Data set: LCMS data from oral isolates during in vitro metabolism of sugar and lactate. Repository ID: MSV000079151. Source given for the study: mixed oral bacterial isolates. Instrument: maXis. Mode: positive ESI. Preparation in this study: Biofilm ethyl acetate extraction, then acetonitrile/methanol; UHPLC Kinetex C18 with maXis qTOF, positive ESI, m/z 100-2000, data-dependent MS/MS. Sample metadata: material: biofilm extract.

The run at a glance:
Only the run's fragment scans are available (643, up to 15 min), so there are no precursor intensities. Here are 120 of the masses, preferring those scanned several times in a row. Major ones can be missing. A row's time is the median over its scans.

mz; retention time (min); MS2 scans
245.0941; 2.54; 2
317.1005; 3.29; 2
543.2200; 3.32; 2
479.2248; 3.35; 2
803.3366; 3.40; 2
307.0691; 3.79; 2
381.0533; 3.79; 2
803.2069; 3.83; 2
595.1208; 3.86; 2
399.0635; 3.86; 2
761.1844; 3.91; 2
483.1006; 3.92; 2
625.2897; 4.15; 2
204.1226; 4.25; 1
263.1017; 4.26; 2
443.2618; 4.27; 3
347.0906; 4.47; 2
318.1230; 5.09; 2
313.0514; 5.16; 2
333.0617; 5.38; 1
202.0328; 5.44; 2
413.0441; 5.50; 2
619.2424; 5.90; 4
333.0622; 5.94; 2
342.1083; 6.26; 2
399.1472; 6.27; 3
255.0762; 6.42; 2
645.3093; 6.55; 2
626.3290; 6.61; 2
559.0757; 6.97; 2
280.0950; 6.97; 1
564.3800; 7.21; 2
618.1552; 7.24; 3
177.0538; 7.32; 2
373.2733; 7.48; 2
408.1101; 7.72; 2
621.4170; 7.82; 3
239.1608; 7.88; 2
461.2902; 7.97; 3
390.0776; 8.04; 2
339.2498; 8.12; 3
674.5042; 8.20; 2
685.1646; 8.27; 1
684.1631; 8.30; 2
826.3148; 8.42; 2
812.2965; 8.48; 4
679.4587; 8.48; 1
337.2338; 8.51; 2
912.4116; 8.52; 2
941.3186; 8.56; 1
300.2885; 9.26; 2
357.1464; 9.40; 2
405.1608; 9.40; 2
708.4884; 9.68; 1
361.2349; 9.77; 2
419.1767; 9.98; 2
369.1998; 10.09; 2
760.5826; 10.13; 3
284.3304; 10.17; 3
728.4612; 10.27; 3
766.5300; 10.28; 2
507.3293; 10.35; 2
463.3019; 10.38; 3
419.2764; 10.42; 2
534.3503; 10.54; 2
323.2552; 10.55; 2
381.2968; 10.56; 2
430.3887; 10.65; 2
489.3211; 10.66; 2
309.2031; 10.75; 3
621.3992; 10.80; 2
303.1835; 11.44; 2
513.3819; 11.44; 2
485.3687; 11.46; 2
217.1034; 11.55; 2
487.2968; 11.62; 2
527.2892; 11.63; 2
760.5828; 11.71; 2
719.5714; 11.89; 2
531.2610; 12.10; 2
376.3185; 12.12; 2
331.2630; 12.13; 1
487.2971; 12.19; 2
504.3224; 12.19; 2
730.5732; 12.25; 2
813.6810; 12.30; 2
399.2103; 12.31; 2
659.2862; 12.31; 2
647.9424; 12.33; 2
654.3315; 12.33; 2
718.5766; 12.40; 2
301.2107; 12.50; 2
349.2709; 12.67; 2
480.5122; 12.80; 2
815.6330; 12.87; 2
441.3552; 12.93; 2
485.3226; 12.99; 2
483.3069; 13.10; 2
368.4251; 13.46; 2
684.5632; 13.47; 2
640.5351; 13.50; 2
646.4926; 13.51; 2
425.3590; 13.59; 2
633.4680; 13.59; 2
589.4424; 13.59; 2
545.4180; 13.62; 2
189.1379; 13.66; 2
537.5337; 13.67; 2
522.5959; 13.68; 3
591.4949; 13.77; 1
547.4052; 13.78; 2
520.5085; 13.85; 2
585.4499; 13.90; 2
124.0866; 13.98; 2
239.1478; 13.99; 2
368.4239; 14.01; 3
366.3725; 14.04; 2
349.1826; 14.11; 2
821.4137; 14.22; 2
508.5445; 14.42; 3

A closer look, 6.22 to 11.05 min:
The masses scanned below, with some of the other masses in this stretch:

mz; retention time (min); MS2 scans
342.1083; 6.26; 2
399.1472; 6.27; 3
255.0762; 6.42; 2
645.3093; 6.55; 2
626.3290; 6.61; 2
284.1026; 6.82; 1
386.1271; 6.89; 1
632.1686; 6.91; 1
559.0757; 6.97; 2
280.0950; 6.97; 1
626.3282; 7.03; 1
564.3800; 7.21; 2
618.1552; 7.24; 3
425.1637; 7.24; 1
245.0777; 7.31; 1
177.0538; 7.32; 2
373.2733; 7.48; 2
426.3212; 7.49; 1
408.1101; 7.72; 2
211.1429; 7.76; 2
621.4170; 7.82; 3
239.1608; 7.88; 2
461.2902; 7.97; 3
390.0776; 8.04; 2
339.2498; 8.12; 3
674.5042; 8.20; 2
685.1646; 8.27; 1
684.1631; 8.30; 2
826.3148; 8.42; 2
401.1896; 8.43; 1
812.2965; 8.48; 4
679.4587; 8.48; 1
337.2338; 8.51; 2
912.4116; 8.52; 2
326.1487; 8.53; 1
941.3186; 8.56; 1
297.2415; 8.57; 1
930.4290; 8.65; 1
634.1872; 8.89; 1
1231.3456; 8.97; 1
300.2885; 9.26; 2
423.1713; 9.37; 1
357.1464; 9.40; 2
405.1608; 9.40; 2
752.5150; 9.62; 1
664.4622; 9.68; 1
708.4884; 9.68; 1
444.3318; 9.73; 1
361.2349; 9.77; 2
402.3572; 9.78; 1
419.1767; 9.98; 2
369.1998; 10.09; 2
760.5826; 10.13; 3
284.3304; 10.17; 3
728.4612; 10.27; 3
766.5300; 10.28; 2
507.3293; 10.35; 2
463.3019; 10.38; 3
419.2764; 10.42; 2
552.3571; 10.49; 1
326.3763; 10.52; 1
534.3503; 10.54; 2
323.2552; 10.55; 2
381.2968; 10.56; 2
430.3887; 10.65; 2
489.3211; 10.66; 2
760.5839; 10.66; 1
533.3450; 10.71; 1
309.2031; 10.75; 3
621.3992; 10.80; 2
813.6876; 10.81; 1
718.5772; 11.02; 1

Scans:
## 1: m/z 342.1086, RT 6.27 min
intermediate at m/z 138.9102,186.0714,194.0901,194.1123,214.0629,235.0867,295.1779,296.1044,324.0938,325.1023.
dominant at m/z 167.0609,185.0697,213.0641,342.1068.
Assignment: Mass differences fit H2O to 324.0938, C5H7NO3 to 213.0641. No formula scored well. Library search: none.

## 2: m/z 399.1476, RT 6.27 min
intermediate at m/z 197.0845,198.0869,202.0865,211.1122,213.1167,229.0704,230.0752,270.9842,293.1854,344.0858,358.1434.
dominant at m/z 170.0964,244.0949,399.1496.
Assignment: No formula scored well. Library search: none.

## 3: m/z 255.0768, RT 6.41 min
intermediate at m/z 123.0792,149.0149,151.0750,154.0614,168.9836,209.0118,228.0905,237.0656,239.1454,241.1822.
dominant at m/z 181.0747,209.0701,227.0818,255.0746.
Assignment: C14H11N2O3+; most likely C14H10N2O3 as [M+H]+. No structure assigned.

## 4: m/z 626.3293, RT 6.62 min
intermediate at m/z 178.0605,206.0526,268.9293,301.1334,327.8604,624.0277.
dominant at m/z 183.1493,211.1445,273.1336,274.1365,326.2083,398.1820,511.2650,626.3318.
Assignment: C31H44N7O7+; most likely C31H43N7O7 as [M+H]+. No structure assigned. This scan alone may not settle the call.
Peak formulas, by exact mass: 178.0605: C8H8N3O2+; 183.1493: C10H19N2O+; 211.1445: C11H19N2O2+; 301.1334: C20H17N2O+; 626.3318: C31H44N7O7+ (precursor)

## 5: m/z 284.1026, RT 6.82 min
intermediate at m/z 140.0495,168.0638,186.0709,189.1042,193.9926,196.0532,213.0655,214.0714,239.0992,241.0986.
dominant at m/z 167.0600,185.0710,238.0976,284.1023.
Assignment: C15H14N3O3+; most likely C15H13N3O3 as [M+H]+. No structure assigned.
Peak formulas, by exact mass: 140.0495: C10H6N+; 167.0600: C11H7N2+; 185.0710: C11H9N2O+ (C4H5NO2 lost); 213.0655: C12H9N2O2+ (C3H5NO lost); 238.0976: C14H12N3O+ (CH2O2 lost); 241.0986: C14H13N2O2+ (HNCO lost); 284.1023: C15H14N3O3+ (precursor)
Chance of each structure for C15H13N3O3 [M+H]+: 2-(9H-pyrido[3,4-b]indole-3-carbonylamino)propanoic acid, CC(NC(=O)c1cc2c(cn1)[nH]c1ccccc12)C(=O)O 0.51; CC(NC(=O)c1nccc2c1[nH]c1ccccc12)C(=O)O (in silico) 0.08; something else 0.41

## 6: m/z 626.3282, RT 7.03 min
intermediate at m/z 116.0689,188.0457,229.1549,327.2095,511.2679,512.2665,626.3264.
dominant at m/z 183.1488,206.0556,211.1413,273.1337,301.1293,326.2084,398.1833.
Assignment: C31H44N7O7+; most likely C31H43N7O7 as [M+H]+. No structure assigned.
Peak formulas, by exact mass: 183.1488: C10H19N2O+; 188.0457: C9H6N3O2+; 206.0556: C9H8N3O3+; 229.1549: C11H21N2O3+; 398.1833: C20H24N5O4+; 626.3264: C31H44N7O7+ (precursor)

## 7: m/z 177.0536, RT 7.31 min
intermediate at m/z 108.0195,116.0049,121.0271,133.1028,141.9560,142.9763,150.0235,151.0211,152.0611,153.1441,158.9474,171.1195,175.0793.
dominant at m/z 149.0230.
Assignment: Formula candidates: C10H9O3+ 0.16. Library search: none.

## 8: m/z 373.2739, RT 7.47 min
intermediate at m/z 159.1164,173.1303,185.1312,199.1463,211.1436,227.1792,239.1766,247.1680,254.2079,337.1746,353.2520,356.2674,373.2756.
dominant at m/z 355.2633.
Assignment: Best ion formula, uncertain: C24H37O3+.
Peak formulas, by exact mass: 159.1164: C12H15+; 173.1303: C13H17+; 185.1312: C14H17+; 199.1463: C15H19+; 227.1792: C17H23+; 239.1766: C18H23+; 247.1680: C16H23O2+; 355.2633: C24H35O2+ (H2O lost); 373.2756: C24H37O3+ (precursor)

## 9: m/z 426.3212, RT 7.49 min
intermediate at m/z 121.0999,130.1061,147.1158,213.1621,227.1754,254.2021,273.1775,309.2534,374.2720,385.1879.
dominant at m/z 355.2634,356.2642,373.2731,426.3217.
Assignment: Tentatively cholic acid, CC(CCC(=O)O)C1CCC2C3C(O)CC4CC(O)CCC4(C)C3CC(O)C12C or a related isomer (C24H40O5, [M+NH4]+).
Peak formulas, by exact mass: 121.0999: C9H13+; 147.1158: C11H15+; 213.1621: C16H21+; 309.2534: C23H33+; 355.2634: C24H35O2+; 373.2731: C24H37O3+ (2 H2O + NH3 lost); 374.2720: C23H36NO3+; 426.3217: C24H44NO5+ (precursor)
Chance of each structure for C24H40O5 [M+NH4]+: cholic acid, CC(CCC(=O)O)C1CCC2C3C(O)CC4CC(O)CCC4(C)C3CC(O)C12C 0.09; 1,3,12-Trihydroxycholan-24-oic acid, CC(CCC(=O)O)C1CCC2C3CCC4CC(O)CC(O)C4(C)C3CC(O)C12C 0.04; 1beta,3alpha,7alpha-Trihydroxy-5beta-cholan-24-oic Acid, CC(CCC(=O)O)C1CCC2C3C(O)CC4CC(O)CC(O)C4(C)C3CCC12C 0.03; something else 0.84

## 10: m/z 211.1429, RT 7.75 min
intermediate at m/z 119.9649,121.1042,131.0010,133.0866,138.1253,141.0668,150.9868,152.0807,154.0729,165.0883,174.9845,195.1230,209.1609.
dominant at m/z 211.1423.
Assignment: No formula scored well. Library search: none.

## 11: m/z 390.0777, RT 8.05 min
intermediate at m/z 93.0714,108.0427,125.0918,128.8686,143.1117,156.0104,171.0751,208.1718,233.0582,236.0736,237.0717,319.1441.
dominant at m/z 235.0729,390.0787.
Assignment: Fragments with one fitting formula: 93.0714 C7H9+. No formula scored well. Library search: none.

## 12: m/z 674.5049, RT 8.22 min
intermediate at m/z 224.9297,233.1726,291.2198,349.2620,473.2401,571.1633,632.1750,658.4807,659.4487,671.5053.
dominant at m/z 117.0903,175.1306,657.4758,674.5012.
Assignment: Mass differences fit NH3 to 657.4758. Formula candidates: C40H68NO7+ 0.16. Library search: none.

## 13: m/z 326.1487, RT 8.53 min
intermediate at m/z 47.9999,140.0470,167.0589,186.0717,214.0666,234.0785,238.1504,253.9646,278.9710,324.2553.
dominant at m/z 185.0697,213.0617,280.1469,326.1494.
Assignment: Best ion formula, uncertain: C18H20N3O3+.
Peak formulas, by exact mass: 167.0589: C11H7N2+; 185.0697: C11H9N2O+; 280.1469: C17H18N3O+ (CH2O2 lost); 326.1494: C18H20N3O3+ (precursor)

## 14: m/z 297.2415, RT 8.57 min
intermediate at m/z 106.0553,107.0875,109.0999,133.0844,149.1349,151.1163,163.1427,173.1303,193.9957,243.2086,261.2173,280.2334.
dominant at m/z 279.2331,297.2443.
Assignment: Composition C18H33O3+; not identified further.
Peak formulas, by exact mass: 109.0999: C8H13+; 243.2086: C18H27+ (3 H2O lost); 279.2331: C18H31O2+ (H2O lost); 297.2443: C18H33O3+ (precursor)

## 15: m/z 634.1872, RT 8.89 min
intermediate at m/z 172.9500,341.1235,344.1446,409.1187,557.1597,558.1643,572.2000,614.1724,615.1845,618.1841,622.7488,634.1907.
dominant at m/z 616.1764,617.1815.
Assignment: Formula only (level 4): C29H34BrF2N5O4, [M+H]+.
Peak formulas, by exact mass: 172.9500: C2H4BrF2N2+; 614.1724: C29H34BrFN5O4+ (HF lost); 616.1764: C29H33BrF2N5O3+ (H2O lost)

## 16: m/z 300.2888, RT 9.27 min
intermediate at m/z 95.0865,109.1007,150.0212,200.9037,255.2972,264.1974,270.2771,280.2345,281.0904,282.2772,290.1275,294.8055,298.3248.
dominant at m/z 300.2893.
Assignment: Best ion formula, uncertain: C18H38NO2+. This scan alone may not settle the call.

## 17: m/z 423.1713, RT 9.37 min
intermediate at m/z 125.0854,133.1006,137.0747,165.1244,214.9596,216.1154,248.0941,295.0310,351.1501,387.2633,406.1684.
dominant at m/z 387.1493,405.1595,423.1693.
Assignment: Mass differences fit H2O to 405.1595, 2 H2O to 387.1493. No formula scored well. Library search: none.

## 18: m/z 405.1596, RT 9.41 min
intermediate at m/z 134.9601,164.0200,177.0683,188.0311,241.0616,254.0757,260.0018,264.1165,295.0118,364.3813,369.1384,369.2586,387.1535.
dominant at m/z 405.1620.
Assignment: Mass differences fit 2 H2O to 369.1384. No formula scored well. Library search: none.

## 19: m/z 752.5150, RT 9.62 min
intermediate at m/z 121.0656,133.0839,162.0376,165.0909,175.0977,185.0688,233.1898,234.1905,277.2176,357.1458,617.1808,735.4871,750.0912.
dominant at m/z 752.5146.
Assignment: Mass differences fit NH3 to 735.4871. No formula scored well. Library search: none.

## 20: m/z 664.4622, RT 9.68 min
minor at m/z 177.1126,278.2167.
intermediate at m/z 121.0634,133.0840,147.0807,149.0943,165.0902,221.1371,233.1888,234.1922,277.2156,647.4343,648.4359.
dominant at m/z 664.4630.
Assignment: Composition C34H66NO11+; not identified further. Class: Benzene and substituted derivatives.
Peak formulas, by exact mass: 121.0634: C8H9O+; 133.0840: C6H13O3+; 147.0807: C10H11O+; 149.0943: C10H13O+; 165.0902: C10H13O2+; 177.1126: C8H17O4+; 221.1371: C10H21O5+; 233.1888: C16H25O+; 277.2156: C18H29O2+; 647.4343: C34H63O11+ (NH3 lost); 664.4630: C34H66NO11+ (precursor)

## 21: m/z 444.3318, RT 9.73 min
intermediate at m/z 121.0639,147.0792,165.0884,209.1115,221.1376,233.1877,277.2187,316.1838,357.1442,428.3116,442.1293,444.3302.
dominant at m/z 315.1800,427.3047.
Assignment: [M+NH4]+ of C24H42O6, probably CC(C)(C)CC(C)(C)c1ccc(OCCOCCOCCOCCOCCO)cc1. Class: Benzene and substituted derivatives.
Peak formulas, by exact mass: 121.0639: C8H9O+; 147.0792: C10H11O+; 233.1877: C16H25O+ from *CCOc1ccc(C(C)(C)CC(C)(C)C)cc1; 315.1800: C16H27O6+ from *c1ccc(OCCOCCOCCOCCOCCO)cc1; 427.3047: C24H43O6+ (NH3 lost); 444.3302: C24H46NO6+ (precursor)
Chance of each structure for C24H42O6 [M+NH4]+: CC(C)(C)CC(C)(C)c1ccc(OCCOCCOCCOCCOCCO)cc1 0.71; CCCCCC(C)(C)c1ccc(OCCOCCOCCOCCOCCO)cc1 0.05; something else 0.24

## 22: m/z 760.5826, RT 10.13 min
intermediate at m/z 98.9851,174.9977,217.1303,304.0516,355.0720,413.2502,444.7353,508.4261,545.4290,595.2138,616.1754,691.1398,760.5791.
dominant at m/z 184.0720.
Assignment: Likely the lipid PC 34:1 (C42H82NO8P, [M+H]+).
Peak formulas, by exact mass: 98.9851: H4O4P+; 184.0720: C5H15NO4P+; 545.4290: C31H62O5P+; 760.5791: C42H83NO8P+ (precursor)

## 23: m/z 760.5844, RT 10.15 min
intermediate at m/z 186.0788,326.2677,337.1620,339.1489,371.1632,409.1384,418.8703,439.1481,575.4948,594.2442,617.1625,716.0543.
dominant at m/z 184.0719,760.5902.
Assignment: Lipid: PC 34:1 (C42H82NO8P, [M+H]+).
Peak formulas, by exact mass: 184.0719: C5H15NO4P+; 326.2677: C19H36NO3+; 760.5902: C42H83NO8P+ (precursor)

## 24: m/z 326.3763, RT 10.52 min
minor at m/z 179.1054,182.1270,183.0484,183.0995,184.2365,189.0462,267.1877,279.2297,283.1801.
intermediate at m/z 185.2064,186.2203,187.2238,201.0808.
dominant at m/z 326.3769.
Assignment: Best ion formula, uncertain: C22H48N+. This scan alone may not settle the call.

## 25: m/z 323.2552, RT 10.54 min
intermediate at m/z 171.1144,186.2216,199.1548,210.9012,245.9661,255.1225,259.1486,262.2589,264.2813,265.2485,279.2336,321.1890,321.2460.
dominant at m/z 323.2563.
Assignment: Best ion formula, uncertain: C20H35O3+. This scan alone may not settle the call.

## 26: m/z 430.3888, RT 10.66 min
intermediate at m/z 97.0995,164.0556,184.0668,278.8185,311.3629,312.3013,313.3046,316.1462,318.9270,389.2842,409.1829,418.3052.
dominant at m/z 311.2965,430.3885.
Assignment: Best ion formula, uncertain: C25H52NO4+. This scan alone may not settle the call.
Peak formulas, by exact mass: 97.0995: C7H13+; 311.2965: C20H39O2+; 311.3629: C22H47+; 430.3885: C25H52NO4+ (precursor)

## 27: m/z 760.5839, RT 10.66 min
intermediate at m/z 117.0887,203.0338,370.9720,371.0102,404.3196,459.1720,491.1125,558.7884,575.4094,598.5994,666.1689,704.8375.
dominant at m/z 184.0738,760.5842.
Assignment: [M+H]+ of PC 34:1, C42H82NO8P (rule-based lipid annotation).
Peak formulas, by exact mass: 203.0338: C11H7O4+; 575.4094: C31H60O7P+; 760.5842: C42H83NO8P+ (precursor)

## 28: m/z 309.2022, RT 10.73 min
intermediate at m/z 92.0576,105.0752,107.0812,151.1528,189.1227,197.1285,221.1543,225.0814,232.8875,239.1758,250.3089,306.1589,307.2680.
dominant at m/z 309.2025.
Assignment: Best ion formula, uncertain: C16H30NaO4+. This scan alone may not settle the call.

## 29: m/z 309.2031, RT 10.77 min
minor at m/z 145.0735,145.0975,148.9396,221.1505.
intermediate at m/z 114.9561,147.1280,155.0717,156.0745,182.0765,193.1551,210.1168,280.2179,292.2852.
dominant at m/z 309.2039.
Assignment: Best ion formula, uncertain: C16H30NaO4+. This scan alone may not settle the call.

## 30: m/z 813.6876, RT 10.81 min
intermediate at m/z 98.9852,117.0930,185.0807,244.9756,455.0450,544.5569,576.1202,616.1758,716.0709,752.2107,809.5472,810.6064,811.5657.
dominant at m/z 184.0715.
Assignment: [M+H]+ of SM 42:2;O2, C47H93N2O6P (rule-based lipid annotation).
Peak formulas, by exact mass: 98.9852: H4O4P+; 184.0715: C5H15NO4P+

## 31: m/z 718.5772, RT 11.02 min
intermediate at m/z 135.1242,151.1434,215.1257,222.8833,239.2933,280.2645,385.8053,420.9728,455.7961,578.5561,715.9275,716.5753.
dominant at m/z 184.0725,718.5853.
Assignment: Level 3: PC O-32:1 | C40H80NO7P | [M+H]+. Only the total of carbons and double bonds is known.
Peak formulas, by exact mass: 184.0725: C5H15NO4P+; 215.1257: C11H19O4+; 280.2645: C18H34NO+

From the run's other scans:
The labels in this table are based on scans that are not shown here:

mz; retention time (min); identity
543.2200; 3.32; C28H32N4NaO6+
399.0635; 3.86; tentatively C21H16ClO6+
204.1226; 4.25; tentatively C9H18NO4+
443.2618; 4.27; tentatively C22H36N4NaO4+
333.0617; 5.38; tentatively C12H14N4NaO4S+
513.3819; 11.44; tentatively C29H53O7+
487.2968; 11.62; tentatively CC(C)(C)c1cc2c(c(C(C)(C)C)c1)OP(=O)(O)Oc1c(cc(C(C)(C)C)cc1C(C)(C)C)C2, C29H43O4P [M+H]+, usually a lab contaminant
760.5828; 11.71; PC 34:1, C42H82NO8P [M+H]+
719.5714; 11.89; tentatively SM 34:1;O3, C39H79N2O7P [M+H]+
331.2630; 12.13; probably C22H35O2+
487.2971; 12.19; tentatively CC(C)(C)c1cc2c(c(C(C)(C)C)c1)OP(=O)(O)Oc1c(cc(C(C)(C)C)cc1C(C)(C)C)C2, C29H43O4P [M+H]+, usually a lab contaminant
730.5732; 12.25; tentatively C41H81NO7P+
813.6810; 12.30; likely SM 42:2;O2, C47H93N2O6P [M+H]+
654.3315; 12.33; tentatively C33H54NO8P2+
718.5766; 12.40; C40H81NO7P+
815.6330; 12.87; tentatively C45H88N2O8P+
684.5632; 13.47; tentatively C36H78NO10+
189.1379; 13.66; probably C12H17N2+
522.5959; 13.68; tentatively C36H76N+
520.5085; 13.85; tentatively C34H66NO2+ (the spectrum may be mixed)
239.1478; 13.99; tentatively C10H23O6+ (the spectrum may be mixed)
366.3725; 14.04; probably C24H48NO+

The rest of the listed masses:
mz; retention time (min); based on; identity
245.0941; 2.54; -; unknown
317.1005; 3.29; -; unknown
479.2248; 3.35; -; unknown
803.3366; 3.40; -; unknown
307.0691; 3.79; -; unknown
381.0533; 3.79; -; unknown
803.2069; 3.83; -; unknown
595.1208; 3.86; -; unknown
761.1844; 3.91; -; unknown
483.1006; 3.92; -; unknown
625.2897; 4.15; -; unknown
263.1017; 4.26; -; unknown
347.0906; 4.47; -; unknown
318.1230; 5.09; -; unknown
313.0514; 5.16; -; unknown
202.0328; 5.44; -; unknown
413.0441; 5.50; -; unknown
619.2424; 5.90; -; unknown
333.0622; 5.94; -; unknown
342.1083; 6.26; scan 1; unknown
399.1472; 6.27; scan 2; unknown
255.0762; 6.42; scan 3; probably C14H10N2O3 [M+H]+
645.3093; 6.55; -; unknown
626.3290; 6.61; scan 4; probably C31H43N7O7 [M+H]+
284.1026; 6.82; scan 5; probably C15H13N3O3 [M+H]+
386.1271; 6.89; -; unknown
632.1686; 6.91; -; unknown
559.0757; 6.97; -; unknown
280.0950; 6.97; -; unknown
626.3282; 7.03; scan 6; probably C31H43N7O7 [M+H]+
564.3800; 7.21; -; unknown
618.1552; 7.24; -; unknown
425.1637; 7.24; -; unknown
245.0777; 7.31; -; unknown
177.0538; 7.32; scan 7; unknown
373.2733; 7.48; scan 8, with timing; probably [M+H-2H2O]+ of the molecule that gives 426.3212 (tentatively cholic acid or an isomer)
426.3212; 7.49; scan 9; tentatively cholic acid or an isomer, C24H40O5 [M+NH4]+
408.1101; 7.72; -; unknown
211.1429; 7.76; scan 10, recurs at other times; unknown (perhaps background, or a peak's tail)
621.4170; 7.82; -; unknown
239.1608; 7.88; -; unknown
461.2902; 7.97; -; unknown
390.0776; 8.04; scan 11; unknown
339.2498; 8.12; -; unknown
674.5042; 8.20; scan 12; unknown
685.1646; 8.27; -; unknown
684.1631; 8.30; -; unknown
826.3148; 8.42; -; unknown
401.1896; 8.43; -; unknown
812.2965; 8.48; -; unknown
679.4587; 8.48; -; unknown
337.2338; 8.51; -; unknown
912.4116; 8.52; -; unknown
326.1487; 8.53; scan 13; tentatively C18H20N3O3+
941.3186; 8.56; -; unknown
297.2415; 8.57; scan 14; C18H33O3+
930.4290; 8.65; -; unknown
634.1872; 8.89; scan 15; probably C29H34BrF2N5O4 [M+H]+
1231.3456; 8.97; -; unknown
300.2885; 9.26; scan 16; tentatively C18H38NO2+
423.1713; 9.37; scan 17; unknown
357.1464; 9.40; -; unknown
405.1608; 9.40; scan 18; unknown
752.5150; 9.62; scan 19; unknown
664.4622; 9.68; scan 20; C34H66NO11+
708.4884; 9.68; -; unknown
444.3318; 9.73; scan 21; likely CC(C)(C)CC(C)(C)c1ccc(OCCOCCOCCOCCOCCO)cc1, C24H42O6 [M+NH4]+, usually a lab contaminant
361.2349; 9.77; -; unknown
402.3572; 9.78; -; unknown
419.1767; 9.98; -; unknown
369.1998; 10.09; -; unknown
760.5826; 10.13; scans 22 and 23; likely PC 34:1, C42H82NO8P [M+H]+
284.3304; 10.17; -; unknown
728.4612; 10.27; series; probably a PEG-type polymer or detergent, in a series 44.026 Da apart in neutral mass
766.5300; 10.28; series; probably a PEG-type polymer or detergent, in a series 44.026 Da apart in neutral mass
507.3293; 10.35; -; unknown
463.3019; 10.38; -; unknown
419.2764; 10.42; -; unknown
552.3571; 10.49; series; probably a PEG-type polymer or detergent, in a series 44.026 Da apart in neutral mass
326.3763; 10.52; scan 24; tentatively C22H48N+
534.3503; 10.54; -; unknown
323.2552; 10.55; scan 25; tentatively C20H35O3+
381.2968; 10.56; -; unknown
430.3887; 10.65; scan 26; tentatively C25H52NO4+
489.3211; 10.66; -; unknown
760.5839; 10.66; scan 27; PC 34:1, C42H82NO8P [M+H]+
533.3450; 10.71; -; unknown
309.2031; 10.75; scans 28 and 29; tentatively C16H30NaO4+
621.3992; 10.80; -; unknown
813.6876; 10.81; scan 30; SM 42:2;O2, C47H93N2O6P [M+H]+
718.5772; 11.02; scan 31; PC O-32:1, C40H80NO7P [M+H]+
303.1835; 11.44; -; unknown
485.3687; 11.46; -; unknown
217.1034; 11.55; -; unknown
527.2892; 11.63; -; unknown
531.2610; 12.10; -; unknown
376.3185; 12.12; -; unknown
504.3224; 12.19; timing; probably [M+NH4]+ of the molecule that gives 487.2971 (C29H43O4P), usually a lab contaminant
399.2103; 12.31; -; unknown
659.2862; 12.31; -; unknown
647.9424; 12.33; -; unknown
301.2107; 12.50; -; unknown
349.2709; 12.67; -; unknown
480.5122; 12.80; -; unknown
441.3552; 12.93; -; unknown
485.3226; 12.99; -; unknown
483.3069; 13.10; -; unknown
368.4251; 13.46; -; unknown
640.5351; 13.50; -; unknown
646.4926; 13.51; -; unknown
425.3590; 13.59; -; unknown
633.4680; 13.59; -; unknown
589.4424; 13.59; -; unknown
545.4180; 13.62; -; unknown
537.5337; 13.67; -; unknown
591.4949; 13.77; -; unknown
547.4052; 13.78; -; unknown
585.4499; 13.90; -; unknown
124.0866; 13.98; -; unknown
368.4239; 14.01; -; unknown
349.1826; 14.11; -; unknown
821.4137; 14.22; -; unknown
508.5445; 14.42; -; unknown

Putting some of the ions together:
- At 7.49 min, 2 masses probably come from one molecule, tentatively cholic acid or an isomer (C24H40O5): 426.3212 [M+NH4]+ and 373.2733 [M+H-2H2O]+.
- At 12.19 min, 2 masses probably come from one molecule, tentatively CC(C)(C)c1cc2c(c(C(C)(C)C)c1)OP(=O)(O)Oc1c(cc(C(C)(C)C)cc1C(C)(C)C)C2 (C29H43O4P), usually a lab contaminant: 487.2971 [M+H]+ and 504.3224 [M+NH4]+.